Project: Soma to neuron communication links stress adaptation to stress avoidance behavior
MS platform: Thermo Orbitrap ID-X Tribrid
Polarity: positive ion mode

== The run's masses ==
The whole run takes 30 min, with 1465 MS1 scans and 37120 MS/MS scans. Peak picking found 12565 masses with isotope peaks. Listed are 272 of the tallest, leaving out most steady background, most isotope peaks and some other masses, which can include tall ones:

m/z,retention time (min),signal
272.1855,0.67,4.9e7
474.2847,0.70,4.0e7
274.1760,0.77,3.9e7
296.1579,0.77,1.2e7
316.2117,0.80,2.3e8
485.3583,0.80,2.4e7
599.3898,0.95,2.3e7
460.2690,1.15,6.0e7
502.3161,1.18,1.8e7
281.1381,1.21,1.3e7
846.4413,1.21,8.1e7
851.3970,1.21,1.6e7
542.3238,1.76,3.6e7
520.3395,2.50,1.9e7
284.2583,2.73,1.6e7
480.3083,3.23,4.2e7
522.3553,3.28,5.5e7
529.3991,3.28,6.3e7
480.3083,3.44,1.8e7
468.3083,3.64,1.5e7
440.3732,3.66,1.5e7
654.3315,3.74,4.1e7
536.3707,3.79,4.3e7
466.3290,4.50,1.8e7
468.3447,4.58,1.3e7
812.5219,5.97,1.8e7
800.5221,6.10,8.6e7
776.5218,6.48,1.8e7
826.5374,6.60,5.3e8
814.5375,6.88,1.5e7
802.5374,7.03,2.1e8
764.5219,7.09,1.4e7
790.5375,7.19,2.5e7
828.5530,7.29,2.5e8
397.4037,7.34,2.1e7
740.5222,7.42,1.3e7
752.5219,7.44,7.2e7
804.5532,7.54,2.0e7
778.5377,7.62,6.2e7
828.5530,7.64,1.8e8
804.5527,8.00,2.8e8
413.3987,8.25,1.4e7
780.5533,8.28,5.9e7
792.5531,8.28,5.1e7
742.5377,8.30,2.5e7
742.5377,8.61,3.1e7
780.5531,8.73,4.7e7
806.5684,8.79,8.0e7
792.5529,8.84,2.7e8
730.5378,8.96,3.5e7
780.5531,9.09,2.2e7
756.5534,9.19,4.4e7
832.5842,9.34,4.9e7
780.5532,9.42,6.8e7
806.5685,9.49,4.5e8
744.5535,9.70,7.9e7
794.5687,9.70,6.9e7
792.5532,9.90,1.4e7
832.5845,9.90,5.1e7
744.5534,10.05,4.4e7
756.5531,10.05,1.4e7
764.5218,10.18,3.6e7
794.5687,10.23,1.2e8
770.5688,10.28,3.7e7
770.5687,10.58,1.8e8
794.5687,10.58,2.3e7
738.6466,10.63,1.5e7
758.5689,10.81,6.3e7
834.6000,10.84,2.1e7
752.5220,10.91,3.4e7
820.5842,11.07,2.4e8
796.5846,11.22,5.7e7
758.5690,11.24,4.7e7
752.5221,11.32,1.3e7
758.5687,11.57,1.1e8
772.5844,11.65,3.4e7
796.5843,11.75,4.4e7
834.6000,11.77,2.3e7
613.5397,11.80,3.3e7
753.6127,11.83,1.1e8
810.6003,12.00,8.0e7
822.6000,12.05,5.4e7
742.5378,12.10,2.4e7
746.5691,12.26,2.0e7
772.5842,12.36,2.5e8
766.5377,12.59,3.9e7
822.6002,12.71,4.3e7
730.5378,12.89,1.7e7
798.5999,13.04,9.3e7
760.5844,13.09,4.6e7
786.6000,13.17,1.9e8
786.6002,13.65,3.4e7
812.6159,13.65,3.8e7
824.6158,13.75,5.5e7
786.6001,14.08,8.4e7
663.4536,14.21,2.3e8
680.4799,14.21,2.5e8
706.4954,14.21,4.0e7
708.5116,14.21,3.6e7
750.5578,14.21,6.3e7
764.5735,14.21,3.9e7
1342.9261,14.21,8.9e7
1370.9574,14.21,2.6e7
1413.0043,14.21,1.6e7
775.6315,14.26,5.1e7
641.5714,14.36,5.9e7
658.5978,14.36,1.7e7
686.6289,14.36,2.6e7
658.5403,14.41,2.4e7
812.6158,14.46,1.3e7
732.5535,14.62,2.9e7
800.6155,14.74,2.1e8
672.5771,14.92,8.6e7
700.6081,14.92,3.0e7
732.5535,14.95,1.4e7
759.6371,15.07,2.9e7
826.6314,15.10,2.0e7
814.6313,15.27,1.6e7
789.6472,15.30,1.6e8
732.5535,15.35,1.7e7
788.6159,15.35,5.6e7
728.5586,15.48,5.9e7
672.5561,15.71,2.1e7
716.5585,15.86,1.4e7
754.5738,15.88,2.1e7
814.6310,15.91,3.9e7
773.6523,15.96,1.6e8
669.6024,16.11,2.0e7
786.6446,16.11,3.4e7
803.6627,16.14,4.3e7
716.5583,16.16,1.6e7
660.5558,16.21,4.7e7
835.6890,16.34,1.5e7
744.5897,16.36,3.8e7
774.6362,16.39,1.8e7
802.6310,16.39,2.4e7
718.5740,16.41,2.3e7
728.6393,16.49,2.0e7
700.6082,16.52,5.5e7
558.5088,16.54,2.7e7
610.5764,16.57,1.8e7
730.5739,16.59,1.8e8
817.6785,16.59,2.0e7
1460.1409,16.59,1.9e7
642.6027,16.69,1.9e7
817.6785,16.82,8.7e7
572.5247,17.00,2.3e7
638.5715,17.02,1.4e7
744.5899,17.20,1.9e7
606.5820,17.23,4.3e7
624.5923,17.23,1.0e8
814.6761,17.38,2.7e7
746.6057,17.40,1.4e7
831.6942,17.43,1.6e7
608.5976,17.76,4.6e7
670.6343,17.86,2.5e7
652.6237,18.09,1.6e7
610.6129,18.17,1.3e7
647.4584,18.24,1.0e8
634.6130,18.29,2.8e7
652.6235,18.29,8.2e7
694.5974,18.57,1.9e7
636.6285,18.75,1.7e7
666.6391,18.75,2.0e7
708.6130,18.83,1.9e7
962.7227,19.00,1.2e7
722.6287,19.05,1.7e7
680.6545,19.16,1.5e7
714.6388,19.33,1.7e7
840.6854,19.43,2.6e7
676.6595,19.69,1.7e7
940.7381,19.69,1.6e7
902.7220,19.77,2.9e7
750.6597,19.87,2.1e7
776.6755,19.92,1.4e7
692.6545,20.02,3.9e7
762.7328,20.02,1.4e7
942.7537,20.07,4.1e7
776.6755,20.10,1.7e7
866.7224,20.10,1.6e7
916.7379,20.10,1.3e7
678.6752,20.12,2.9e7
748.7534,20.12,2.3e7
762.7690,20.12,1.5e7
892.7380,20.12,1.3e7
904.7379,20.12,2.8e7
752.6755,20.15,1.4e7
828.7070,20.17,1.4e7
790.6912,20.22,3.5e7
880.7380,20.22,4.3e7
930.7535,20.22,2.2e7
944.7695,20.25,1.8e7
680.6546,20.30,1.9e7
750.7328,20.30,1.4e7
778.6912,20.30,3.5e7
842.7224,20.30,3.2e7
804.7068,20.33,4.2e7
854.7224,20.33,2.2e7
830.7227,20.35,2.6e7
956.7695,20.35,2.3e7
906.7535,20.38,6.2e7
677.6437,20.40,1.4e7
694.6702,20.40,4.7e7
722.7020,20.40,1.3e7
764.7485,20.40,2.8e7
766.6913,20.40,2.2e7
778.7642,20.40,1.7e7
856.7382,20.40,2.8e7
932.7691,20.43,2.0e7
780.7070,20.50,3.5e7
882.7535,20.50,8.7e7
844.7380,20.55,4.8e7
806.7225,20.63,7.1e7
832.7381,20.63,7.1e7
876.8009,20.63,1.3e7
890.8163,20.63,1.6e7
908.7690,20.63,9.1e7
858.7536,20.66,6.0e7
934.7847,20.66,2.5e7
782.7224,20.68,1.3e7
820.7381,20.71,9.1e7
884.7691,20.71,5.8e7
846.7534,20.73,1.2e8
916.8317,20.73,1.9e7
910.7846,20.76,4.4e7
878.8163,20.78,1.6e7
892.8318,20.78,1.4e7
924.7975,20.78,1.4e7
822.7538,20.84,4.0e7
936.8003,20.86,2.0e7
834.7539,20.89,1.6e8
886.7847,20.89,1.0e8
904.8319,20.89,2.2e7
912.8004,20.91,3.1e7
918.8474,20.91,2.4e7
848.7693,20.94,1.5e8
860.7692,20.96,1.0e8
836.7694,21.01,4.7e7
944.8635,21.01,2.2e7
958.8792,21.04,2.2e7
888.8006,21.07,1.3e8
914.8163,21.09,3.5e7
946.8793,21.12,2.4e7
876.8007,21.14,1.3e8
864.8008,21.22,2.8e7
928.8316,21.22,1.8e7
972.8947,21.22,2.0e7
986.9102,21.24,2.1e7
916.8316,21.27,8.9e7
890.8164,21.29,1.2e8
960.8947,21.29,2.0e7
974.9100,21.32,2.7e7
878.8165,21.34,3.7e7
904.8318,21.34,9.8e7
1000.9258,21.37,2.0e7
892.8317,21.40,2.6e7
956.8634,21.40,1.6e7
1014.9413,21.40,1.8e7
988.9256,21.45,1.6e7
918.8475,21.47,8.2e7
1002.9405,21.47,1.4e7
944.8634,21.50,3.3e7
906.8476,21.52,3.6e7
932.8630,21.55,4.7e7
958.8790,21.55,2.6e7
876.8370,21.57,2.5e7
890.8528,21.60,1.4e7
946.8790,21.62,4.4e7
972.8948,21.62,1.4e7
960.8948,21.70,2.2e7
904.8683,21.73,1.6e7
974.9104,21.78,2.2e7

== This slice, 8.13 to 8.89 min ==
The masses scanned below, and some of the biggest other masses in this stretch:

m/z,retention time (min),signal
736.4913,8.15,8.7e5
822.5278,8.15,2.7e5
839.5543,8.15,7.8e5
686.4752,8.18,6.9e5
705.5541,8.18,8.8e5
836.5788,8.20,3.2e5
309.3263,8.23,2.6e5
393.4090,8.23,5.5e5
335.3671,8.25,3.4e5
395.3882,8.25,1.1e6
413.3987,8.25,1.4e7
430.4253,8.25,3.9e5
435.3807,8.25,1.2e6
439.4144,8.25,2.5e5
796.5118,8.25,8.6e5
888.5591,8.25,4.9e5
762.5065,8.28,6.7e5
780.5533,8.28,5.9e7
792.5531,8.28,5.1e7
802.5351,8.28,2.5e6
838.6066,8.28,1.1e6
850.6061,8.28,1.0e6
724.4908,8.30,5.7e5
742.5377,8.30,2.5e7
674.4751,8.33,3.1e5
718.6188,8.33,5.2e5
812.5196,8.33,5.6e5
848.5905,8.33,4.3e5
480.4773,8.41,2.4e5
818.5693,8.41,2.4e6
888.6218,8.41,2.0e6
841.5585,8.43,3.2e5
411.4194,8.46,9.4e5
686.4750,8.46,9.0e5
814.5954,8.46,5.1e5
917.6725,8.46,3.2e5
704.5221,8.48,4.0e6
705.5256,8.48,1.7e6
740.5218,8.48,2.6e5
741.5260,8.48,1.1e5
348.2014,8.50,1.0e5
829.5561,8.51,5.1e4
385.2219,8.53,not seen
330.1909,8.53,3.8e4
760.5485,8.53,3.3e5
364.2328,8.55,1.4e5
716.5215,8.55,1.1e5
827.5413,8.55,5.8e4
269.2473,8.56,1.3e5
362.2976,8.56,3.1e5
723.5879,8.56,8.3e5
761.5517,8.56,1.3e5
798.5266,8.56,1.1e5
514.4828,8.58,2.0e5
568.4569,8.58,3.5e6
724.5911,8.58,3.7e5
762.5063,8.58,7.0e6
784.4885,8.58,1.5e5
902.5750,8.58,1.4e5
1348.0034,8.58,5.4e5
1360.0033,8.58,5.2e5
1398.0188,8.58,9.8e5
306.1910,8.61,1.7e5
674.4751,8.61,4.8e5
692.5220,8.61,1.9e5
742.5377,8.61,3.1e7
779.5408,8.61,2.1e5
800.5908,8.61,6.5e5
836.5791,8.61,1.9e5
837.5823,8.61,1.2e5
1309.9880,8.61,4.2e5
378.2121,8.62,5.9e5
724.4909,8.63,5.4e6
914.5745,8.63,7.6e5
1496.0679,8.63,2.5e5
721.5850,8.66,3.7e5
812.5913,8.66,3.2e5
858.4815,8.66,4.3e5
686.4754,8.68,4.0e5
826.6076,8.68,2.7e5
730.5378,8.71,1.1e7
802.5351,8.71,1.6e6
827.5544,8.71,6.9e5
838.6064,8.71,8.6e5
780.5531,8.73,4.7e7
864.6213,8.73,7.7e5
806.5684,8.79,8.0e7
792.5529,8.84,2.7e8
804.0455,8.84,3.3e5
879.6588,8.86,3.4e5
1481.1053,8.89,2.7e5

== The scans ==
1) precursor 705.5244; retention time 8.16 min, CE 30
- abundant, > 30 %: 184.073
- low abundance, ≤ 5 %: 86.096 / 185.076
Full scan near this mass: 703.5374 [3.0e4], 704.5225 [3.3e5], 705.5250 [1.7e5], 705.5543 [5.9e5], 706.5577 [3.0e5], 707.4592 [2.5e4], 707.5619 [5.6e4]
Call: Probably PC 30:1, C38H74NO8P, as [M+H]+. The selected precursor is its M+1 isotope peak. The spectrum may be mixed.

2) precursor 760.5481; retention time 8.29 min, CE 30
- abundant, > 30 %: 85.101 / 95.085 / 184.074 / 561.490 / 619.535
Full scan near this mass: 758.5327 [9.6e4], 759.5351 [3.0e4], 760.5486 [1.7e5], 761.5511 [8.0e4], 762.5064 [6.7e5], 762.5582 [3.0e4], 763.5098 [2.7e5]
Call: Tentative composition C41H79NO9P+. A better scan would help confirm this.
Assigned peaks:
- 561.490 C39H63NO+•
- 184.074 C5H15NO4P+
- 95.085 C7H11+
- 85.101 C6H13+

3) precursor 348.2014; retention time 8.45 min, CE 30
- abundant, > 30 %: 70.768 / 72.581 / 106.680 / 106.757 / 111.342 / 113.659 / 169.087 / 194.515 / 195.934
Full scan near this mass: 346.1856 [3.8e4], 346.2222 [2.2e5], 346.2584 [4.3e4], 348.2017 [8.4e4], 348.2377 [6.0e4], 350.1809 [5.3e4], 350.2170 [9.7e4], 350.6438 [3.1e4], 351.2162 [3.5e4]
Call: Tentative composition C16H30NO7+. Another ion of the same compound would help confirm this. Some main peaks are unassigned, so the spectrum may be mixed.

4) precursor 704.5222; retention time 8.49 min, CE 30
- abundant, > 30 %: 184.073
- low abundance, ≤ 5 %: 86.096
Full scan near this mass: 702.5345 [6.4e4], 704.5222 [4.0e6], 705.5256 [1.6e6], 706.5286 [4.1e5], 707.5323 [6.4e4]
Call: Ion C38H75NO8P+, likely [M+H]+ of C38H74NO8P; structure open. Class: Glycerophospholipids.
Assigned peaks:
- 184.073 C5H15NO4P+

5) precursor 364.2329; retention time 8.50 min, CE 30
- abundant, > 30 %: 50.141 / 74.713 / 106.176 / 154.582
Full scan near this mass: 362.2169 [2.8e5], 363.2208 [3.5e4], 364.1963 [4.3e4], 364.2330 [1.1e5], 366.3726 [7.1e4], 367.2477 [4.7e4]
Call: Tentative composition C17H34NO7+. Another ion of the same compound would help confirm this. Some main peaks are unassigned, so the spectrum may be mixed.

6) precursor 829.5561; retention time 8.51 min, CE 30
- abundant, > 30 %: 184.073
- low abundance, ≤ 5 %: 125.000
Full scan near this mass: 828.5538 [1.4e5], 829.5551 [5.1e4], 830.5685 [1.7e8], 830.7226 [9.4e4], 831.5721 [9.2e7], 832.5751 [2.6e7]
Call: Tentative composition C48H79NO8P+. The selected precursor is its M+1 isotope peak. The spectrum may be mixed.

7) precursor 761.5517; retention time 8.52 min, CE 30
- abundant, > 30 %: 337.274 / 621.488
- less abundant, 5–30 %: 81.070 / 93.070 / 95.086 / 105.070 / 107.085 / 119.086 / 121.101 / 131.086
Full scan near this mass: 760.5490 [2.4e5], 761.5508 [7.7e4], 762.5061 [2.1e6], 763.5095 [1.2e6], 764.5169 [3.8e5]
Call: A weak lead: PE 36:2;O, C41H78NO9P, [M+H]+. The selected precursor is its M+1 isotope peak.

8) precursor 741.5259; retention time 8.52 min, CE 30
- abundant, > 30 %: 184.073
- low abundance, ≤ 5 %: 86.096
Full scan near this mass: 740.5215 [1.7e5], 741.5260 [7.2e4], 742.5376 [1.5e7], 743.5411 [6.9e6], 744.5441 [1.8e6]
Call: Ion formula C41H75NO8P+; adduct and structure open. Class: Glycerophospholipids. The selected precursor is its M+1 isotope peak.

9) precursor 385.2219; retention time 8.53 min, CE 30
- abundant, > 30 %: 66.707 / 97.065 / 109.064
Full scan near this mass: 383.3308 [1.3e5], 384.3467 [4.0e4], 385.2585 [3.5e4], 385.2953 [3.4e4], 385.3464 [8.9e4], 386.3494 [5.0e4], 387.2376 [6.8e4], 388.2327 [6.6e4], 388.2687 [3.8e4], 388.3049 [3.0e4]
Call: Tentative composition C20H33O7+.
Assigned peaks:
- 109.064 C7H9O+
- 97.065 C6H9O+

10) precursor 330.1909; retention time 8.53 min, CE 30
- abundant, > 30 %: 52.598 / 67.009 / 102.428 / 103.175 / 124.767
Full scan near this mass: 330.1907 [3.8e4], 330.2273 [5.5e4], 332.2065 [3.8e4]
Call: Tentative composition C16H28NO6+. A better scan would help confirm this. Some main peaks are unassigned, so the spectrum may be mixed. The spectrum may be mixed.

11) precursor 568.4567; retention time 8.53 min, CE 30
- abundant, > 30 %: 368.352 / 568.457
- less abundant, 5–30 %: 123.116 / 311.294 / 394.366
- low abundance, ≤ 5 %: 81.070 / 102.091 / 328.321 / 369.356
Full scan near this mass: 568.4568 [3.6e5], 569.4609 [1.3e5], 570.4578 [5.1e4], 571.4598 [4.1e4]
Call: Tentative composition C33H62NO6+.
Assigned peaks:
- 568.457 C33H62NO6+ (precursor)
- 394.366 C25H48NO2+ (C8H14O4 lost)
- 368.352 C23H46NO2+
- 311.294 C20H39O2+
- 123.116 C9H15+
- 102.091 C5H12NO+

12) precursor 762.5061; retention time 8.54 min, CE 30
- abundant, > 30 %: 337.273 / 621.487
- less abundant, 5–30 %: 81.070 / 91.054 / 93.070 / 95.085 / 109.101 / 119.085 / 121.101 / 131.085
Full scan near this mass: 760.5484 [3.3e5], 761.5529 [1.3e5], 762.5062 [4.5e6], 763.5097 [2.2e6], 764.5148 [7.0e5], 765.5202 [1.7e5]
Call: phosphatidylethanolamine; PE 38:7; C43H72NO8P; [M+H]+. Sum composition; the individual chains are not resolved.
Assigned peaks:
- 621.487 C41H65O4+ (C2H8NO4P lost)
- 337.273 C21H37O3+
- 131.085 C10H11+
- 121.101 C9H13+
- 119.085 C9H11+
- 109.101 C8H13+
- 95.085 C7H11+
- 93.070 C7H9+
- 91.054 C7H7+
- 81.070 C6H9+

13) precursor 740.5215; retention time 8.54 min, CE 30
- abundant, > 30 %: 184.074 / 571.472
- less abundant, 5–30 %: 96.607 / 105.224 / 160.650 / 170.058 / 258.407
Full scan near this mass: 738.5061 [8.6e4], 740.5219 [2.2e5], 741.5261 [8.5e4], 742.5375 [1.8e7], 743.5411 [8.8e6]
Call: Ion C41H75NO8P+, likely [M+H]+ of C41H74NO8P; structure open.
Candidates for C41H74NO8P [M+H]+, with the chance of each:
- CCC=CCC=CCC=CCCCCCCCC(=O)OC(COC(=O)CCCCCCCC=CCCCCCC)COP(=O)(O)OCCN(C)C (5%)
- CCC=CCC=CCC=CCCCCCCCC(=O)OCC(COP(=O)(O)OCCN(C)C)OC(=O)CCCCCCCC=CCCCCCC (5%)
- something else (90%)
Assigned peaks:
- 571.472 C37H63O4+ (C4H12NO4P lost)
- 184.074 C5H15NO4P+

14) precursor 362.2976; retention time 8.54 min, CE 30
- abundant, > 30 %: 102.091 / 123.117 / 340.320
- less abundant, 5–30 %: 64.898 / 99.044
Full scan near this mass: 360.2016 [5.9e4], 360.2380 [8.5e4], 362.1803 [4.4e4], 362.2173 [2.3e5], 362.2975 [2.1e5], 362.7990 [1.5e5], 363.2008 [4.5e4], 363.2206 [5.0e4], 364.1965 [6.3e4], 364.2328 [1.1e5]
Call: Small ions: 123.117 C9H15+, 102.091 C5H12NO+, 99.044 C5H7O2+. No formula scored well. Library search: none. The spectrum may be mixed.

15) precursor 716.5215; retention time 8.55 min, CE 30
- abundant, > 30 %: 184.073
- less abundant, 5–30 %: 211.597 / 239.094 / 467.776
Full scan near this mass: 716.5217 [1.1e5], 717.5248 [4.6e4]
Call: Ion C39H75NO8P+, likely [M+H]+ of C39H74NO8P; structure open. Class: Glycerophospholipids.
Assigned peaks:
- 239.094 C15H13NO2+•
- 184.073 C5H15NO4P+

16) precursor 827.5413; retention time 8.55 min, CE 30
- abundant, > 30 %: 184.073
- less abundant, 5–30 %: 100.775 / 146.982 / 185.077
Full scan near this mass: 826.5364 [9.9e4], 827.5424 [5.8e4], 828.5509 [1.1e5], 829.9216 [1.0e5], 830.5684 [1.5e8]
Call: [M+H]+ of PC 40:10, C48H76NO8P. The selected precursor is its M+1 isotope peak.

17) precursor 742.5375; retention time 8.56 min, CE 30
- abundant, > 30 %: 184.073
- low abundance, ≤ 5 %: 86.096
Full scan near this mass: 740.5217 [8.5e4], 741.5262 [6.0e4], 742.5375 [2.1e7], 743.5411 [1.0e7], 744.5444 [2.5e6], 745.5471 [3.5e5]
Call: Ion C41H77NO8P+, likely [M+H]+ of C41H76NO8P; structure open. Class: Glycerophospholipids.
Assigned peaks:
- 184.073 C5H15NO4P+

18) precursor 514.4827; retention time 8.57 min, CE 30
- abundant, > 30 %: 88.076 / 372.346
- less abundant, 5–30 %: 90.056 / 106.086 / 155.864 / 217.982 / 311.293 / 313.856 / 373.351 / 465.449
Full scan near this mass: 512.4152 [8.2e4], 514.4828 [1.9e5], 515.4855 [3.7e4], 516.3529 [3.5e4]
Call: Tentative composition C31H64NO4+. A better scan would help confirm this.
Assigned peaks:
- 372.346 C22H46NO3+ (C9H18O lost)
- 311.293 C20H39O2+
- 106.086 C4H12NO2+
- 88.076 C4H10NO+

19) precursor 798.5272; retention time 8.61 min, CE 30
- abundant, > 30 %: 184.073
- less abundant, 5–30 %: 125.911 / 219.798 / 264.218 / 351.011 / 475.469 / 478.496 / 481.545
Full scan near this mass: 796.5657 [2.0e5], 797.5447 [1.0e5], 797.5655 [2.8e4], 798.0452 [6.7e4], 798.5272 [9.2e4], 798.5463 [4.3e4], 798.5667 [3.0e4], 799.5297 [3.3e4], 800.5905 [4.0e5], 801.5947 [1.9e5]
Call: Tentative composition C43H77NO10P+. The spectrum may be mixed.
Assigned peaks:
- 478.496 C32H64NO+
- 184.073 C5H15NO4P+

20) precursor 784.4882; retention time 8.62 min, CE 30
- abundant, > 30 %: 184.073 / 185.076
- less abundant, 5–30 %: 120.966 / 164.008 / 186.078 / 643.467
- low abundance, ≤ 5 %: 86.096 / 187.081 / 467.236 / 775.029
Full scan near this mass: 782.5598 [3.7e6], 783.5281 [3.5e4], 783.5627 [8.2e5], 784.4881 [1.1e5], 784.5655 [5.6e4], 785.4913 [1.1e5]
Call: Appears at about the same time as scan 12, and together they fit one molecule, C43H72NO8P, as [M+H]+ there and [M+Na]+ here. The ion is then C43H72NNaO8P+.
Assigned peaks:
- 643.467 C41H64NaO4+ (C2H8NO4P lost)
- 164.008 C2H8NNaO4P+
- 86.096 C5H12N+

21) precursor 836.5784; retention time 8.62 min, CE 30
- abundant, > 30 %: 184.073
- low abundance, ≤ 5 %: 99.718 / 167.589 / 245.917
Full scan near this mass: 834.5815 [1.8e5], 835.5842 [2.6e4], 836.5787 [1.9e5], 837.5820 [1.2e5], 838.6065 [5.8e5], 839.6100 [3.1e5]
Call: Tentative composition C47H83NO9P+.
Assigned peaks:
- 184.073 C5H15NO4P+

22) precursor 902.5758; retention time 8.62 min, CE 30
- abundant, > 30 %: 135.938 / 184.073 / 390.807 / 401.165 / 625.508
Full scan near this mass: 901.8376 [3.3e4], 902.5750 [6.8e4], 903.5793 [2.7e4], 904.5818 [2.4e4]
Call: Tentative composition C47H85NO13P+. A better scan would help confirm this.
Assigned peaks:
- 184.073 C5H15NO4P+

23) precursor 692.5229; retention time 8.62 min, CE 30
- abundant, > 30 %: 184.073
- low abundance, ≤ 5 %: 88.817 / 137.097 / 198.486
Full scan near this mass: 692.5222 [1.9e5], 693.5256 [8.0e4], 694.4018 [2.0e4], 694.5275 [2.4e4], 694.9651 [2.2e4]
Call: Ion C37H75NO8P+, likely [M+H]+ of C37H74NO8P; structure open. Class: Glycerophospholipids. A better scan would help confirm this.
Assigned peaks:
- 184.073 C5H15NO4P+

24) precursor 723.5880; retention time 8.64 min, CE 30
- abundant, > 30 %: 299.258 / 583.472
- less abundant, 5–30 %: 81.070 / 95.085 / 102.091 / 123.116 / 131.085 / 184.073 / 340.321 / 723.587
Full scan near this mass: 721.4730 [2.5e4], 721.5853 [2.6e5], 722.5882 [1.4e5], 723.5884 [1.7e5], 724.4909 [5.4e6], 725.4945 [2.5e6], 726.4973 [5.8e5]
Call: Tentative composition C42H79N2O7+. A better scan would help confirm this.

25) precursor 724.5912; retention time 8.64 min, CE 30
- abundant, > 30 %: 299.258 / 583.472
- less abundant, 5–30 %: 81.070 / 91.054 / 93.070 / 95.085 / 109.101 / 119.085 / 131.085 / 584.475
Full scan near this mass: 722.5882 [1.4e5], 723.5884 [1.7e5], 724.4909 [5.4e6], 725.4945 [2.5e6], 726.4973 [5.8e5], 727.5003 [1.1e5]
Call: Tentative composition C42H79N2O7+. The selected precursor is its M+1 isotope peak. The spectrum may be mixed.

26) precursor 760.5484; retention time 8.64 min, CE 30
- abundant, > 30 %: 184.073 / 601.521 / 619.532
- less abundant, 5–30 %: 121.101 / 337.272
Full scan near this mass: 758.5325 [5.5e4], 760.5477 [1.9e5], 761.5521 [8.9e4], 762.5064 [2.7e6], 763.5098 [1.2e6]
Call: Ion formula C41H79NO9P+; adduct and structure open.
Assigned peaks:
- 184.073 C5H15NO4P+
- 121.101 C9H13+

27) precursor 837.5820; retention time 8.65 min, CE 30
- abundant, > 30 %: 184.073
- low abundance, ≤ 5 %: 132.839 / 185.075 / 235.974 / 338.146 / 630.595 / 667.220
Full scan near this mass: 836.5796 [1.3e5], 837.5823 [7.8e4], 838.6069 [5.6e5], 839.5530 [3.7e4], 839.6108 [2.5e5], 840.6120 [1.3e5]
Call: Tentative composition C47H83NO9P+.

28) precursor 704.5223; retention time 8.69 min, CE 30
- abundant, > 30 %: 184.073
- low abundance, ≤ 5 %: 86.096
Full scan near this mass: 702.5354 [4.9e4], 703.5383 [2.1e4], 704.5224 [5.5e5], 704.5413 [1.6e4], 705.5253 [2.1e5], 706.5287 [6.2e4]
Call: Ion C38H75NO8P+, likely [M+H]+ of C38H74NO8P; structure open. Class: Glycerophospholipids.
Assigned peaks:
- 184.073 C5H15NO4P+

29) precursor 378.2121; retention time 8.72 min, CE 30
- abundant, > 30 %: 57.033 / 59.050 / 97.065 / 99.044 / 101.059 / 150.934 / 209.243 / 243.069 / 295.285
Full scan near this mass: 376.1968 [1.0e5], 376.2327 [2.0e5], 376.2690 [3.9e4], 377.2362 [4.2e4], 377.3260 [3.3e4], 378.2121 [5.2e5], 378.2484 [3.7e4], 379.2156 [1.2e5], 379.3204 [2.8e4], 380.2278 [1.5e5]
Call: Tentative composition C17H32NO8+.
Assigned peaks:
- 101.059 C5H9O2+
- 99.044 C5H7O2+
- 97.065 C6H9O+
- 59.050 C3H7O+
- 57.033 C3H5O+

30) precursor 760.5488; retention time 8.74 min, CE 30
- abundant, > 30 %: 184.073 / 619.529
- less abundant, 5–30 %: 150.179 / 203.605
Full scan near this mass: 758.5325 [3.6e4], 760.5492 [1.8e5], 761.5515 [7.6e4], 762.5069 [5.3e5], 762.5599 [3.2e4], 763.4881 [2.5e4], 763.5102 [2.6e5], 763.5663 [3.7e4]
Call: Tentative composition C41H79NO9P+. Class: Glycerophospholipids.
Assigned peaks:
- 619.529 C39H71O5+ (C2H8NO4P lost)
- 184.073 C5H15NO4P+

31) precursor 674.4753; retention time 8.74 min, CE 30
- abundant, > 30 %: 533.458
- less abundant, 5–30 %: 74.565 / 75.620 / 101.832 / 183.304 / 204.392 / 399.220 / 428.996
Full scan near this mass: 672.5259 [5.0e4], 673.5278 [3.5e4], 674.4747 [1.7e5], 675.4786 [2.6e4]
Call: Ion formula C36H69NO8P+; adduct and structure open.

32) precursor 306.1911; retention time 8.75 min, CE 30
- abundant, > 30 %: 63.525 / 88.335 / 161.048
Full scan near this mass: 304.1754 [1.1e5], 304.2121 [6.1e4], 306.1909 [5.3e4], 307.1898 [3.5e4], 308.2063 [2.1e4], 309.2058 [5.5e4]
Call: Tentative composition C14H28NO6+. A better scan would help confirm this. Some main peaks are unassigned, so the spectrum may be mixed.

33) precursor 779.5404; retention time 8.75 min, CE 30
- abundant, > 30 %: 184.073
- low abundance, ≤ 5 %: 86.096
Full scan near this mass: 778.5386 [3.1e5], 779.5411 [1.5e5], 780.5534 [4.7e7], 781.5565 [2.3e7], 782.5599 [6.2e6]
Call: Tentative composition C44H77NO8P+.

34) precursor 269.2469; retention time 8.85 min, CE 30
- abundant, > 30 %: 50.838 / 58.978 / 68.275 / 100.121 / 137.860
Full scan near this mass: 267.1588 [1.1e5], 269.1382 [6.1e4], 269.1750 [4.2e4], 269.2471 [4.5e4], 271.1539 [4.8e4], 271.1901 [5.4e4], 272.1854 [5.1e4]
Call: Ion formula C17H33O2+; adduct and structure open. A better scan would help confirm this. Some main peaks are unassigned, so the spectrum may be mixed. The spectrum may be mixed.

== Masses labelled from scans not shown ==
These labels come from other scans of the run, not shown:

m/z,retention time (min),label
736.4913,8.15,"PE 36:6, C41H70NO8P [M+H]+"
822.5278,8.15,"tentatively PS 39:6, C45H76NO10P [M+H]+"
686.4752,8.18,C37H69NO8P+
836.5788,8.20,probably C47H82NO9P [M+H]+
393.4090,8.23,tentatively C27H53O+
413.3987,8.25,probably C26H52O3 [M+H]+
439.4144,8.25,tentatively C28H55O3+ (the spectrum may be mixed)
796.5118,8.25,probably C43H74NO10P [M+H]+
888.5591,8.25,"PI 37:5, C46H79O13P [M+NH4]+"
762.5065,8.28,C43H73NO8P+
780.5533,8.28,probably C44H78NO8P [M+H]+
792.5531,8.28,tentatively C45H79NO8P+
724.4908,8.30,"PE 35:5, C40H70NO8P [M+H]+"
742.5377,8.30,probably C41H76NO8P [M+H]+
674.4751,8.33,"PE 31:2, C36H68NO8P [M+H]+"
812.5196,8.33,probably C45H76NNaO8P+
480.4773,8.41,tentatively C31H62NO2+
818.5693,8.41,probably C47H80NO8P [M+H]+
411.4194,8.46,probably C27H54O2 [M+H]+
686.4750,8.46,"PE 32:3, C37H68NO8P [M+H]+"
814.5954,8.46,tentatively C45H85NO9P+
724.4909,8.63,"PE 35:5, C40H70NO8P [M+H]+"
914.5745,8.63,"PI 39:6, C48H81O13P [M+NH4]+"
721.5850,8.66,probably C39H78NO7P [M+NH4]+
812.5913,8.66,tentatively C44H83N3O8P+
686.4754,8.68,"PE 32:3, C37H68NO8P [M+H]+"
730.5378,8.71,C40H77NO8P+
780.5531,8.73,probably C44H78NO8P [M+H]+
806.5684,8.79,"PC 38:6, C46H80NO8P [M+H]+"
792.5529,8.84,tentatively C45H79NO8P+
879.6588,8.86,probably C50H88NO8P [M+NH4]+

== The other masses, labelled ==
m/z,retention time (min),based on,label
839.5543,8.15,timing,probably [M+NH4]+ of the molecule that gives 822.5278 (tentatively PS 39:6)
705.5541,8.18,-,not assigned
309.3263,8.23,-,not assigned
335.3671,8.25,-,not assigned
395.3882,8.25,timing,probably [M+H-H2O]+ of the molecule that gives 413.3987 (C26H52O3)
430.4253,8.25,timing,probably [M+NH4]+ of the molecule that gives 413.3987 (C26H52O3)
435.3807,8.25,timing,probably [M+Na]+ of the molecule that gives 413.3987 (C26H52O3)
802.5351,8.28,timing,probably [M+Na]+ of the molecule that gives 780.5533 (C44H78NO8P)
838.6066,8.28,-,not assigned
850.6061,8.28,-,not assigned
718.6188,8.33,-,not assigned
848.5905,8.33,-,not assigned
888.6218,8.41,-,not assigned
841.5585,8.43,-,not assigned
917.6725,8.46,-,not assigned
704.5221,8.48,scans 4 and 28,probably C38H74NO8P [M+H]+
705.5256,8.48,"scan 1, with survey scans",probably an isotope peak of 704.5221
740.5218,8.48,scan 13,probably C41H74NO8P [M+H]+
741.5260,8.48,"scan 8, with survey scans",probably an isotope peak of 740.5218
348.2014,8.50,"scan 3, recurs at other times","tentatively C16H30NO7+ (the spectrum may be mixed) (perhaps background, or a peak's tail)"
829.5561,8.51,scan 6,perhaps an isotope peak of C48H79NO8P+
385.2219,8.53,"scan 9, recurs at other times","tentatively C20H33O7+ (not in the survey scan, so doubtful) (perhaps background, or a peak's tail)"
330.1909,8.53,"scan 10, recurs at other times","tentatively C16H28NO6+ (the spectrum may be mixed) (perhaps background, or a peak's tail)"
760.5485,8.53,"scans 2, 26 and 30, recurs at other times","tentatively C41H79NO9P+ (perhaps background, or a peak's tail)"
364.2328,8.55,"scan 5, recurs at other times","tentatively C17H34NO7+ (the spectrum may be mixed) (perhaps background, or a peak's tail)"
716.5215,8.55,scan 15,probably C39H74NO8P [M+H]+
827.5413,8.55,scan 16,perhaps an isotope peak of C48H77NO8P+
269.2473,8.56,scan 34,probably C17H33O2+ (the spectrum may be mixed)
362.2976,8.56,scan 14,not assigned
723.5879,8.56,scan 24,tentatively C42H79N2O7+
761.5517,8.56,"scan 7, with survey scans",probably an isotope peak of 760.5485
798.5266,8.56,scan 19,tentatively C43H77NO10P+ (the spectrum may be mixed)
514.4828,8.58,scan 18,tentatively C31H64NO4+
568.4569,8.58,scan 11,tentatively C33H62NO6+
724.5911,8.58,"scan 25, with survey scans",probably an isotope peak of 723.5879
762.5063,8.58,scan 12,"PE 38:7, C43H72NO8P [M+H]+"
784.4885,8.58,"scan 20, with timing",probably [M+Na]+ of the molecule that gives 762.5063 (PE 38:7)
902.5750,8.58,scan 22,tentatively C47H85NO13P+
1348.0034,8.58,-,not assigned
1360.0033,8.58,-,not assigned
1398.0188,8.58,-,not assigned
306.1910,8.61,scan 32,tentatively C14H28NO6+ (the spectrum may be mixed)
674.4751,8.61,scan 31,probably C36H69NO8P+
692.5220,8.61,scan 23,probably C37H74NO8P [M+H]+
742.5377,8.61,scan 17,probably C41H76NO8P [M+H]+
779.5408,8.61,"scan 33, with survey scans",probably an isotope peak of 778.5380
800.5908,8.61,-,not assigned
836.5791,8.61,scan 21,tentatively C47H83NO9P+
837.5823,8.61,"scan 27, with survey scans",probably an isotope peak of 836.5791
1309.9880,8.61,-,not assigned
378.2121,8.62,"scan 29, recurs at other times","tentatively C17H32NO8+ (perhaps background, or a peak's tail)"
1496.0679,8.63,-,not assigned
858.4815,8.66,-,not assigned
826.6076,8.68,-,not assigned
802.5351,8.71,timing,probably [M+Na]+ of the molecule that gives 780.5531 (C44H78NO8P)
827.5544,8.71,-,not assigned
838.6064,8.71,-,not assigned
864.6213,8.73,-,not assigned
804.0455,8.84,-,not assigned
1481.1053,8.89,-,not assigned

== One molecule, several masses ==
- At 8.15 min, 2 masses probably come from one molecule, tentatively PS 39:6 (C45H76NO10P): 822.5278 [M+H]+ and 839.5543 [M+NH4]+.
- At 8.25 min, 4 masses probably come from one molecule, C26H52O3: 413.3987 [M+H]+, 435.3807 [M+Na]+, 430.4253 [M+NH4]+ and 395.3882 [M+H-H2O]+.
- At 8.28 min, 2 masses probably come from one molecule, C44H78NO8P: 780.5533 [M+H]+ and 802.5351 [M+Na]+.
- At 8.58 min, 2 masses probably come from one molecule, PE 38:7 (C43H72NO8P): 762.5063 [M+H]+ and 784.4885 [M+Na]+.
- At 8.73 min, 2 masses probably come from one molecule, C44H78NO8P: 780.5531 [M+H]+ and 802.5351 [M+Na]+.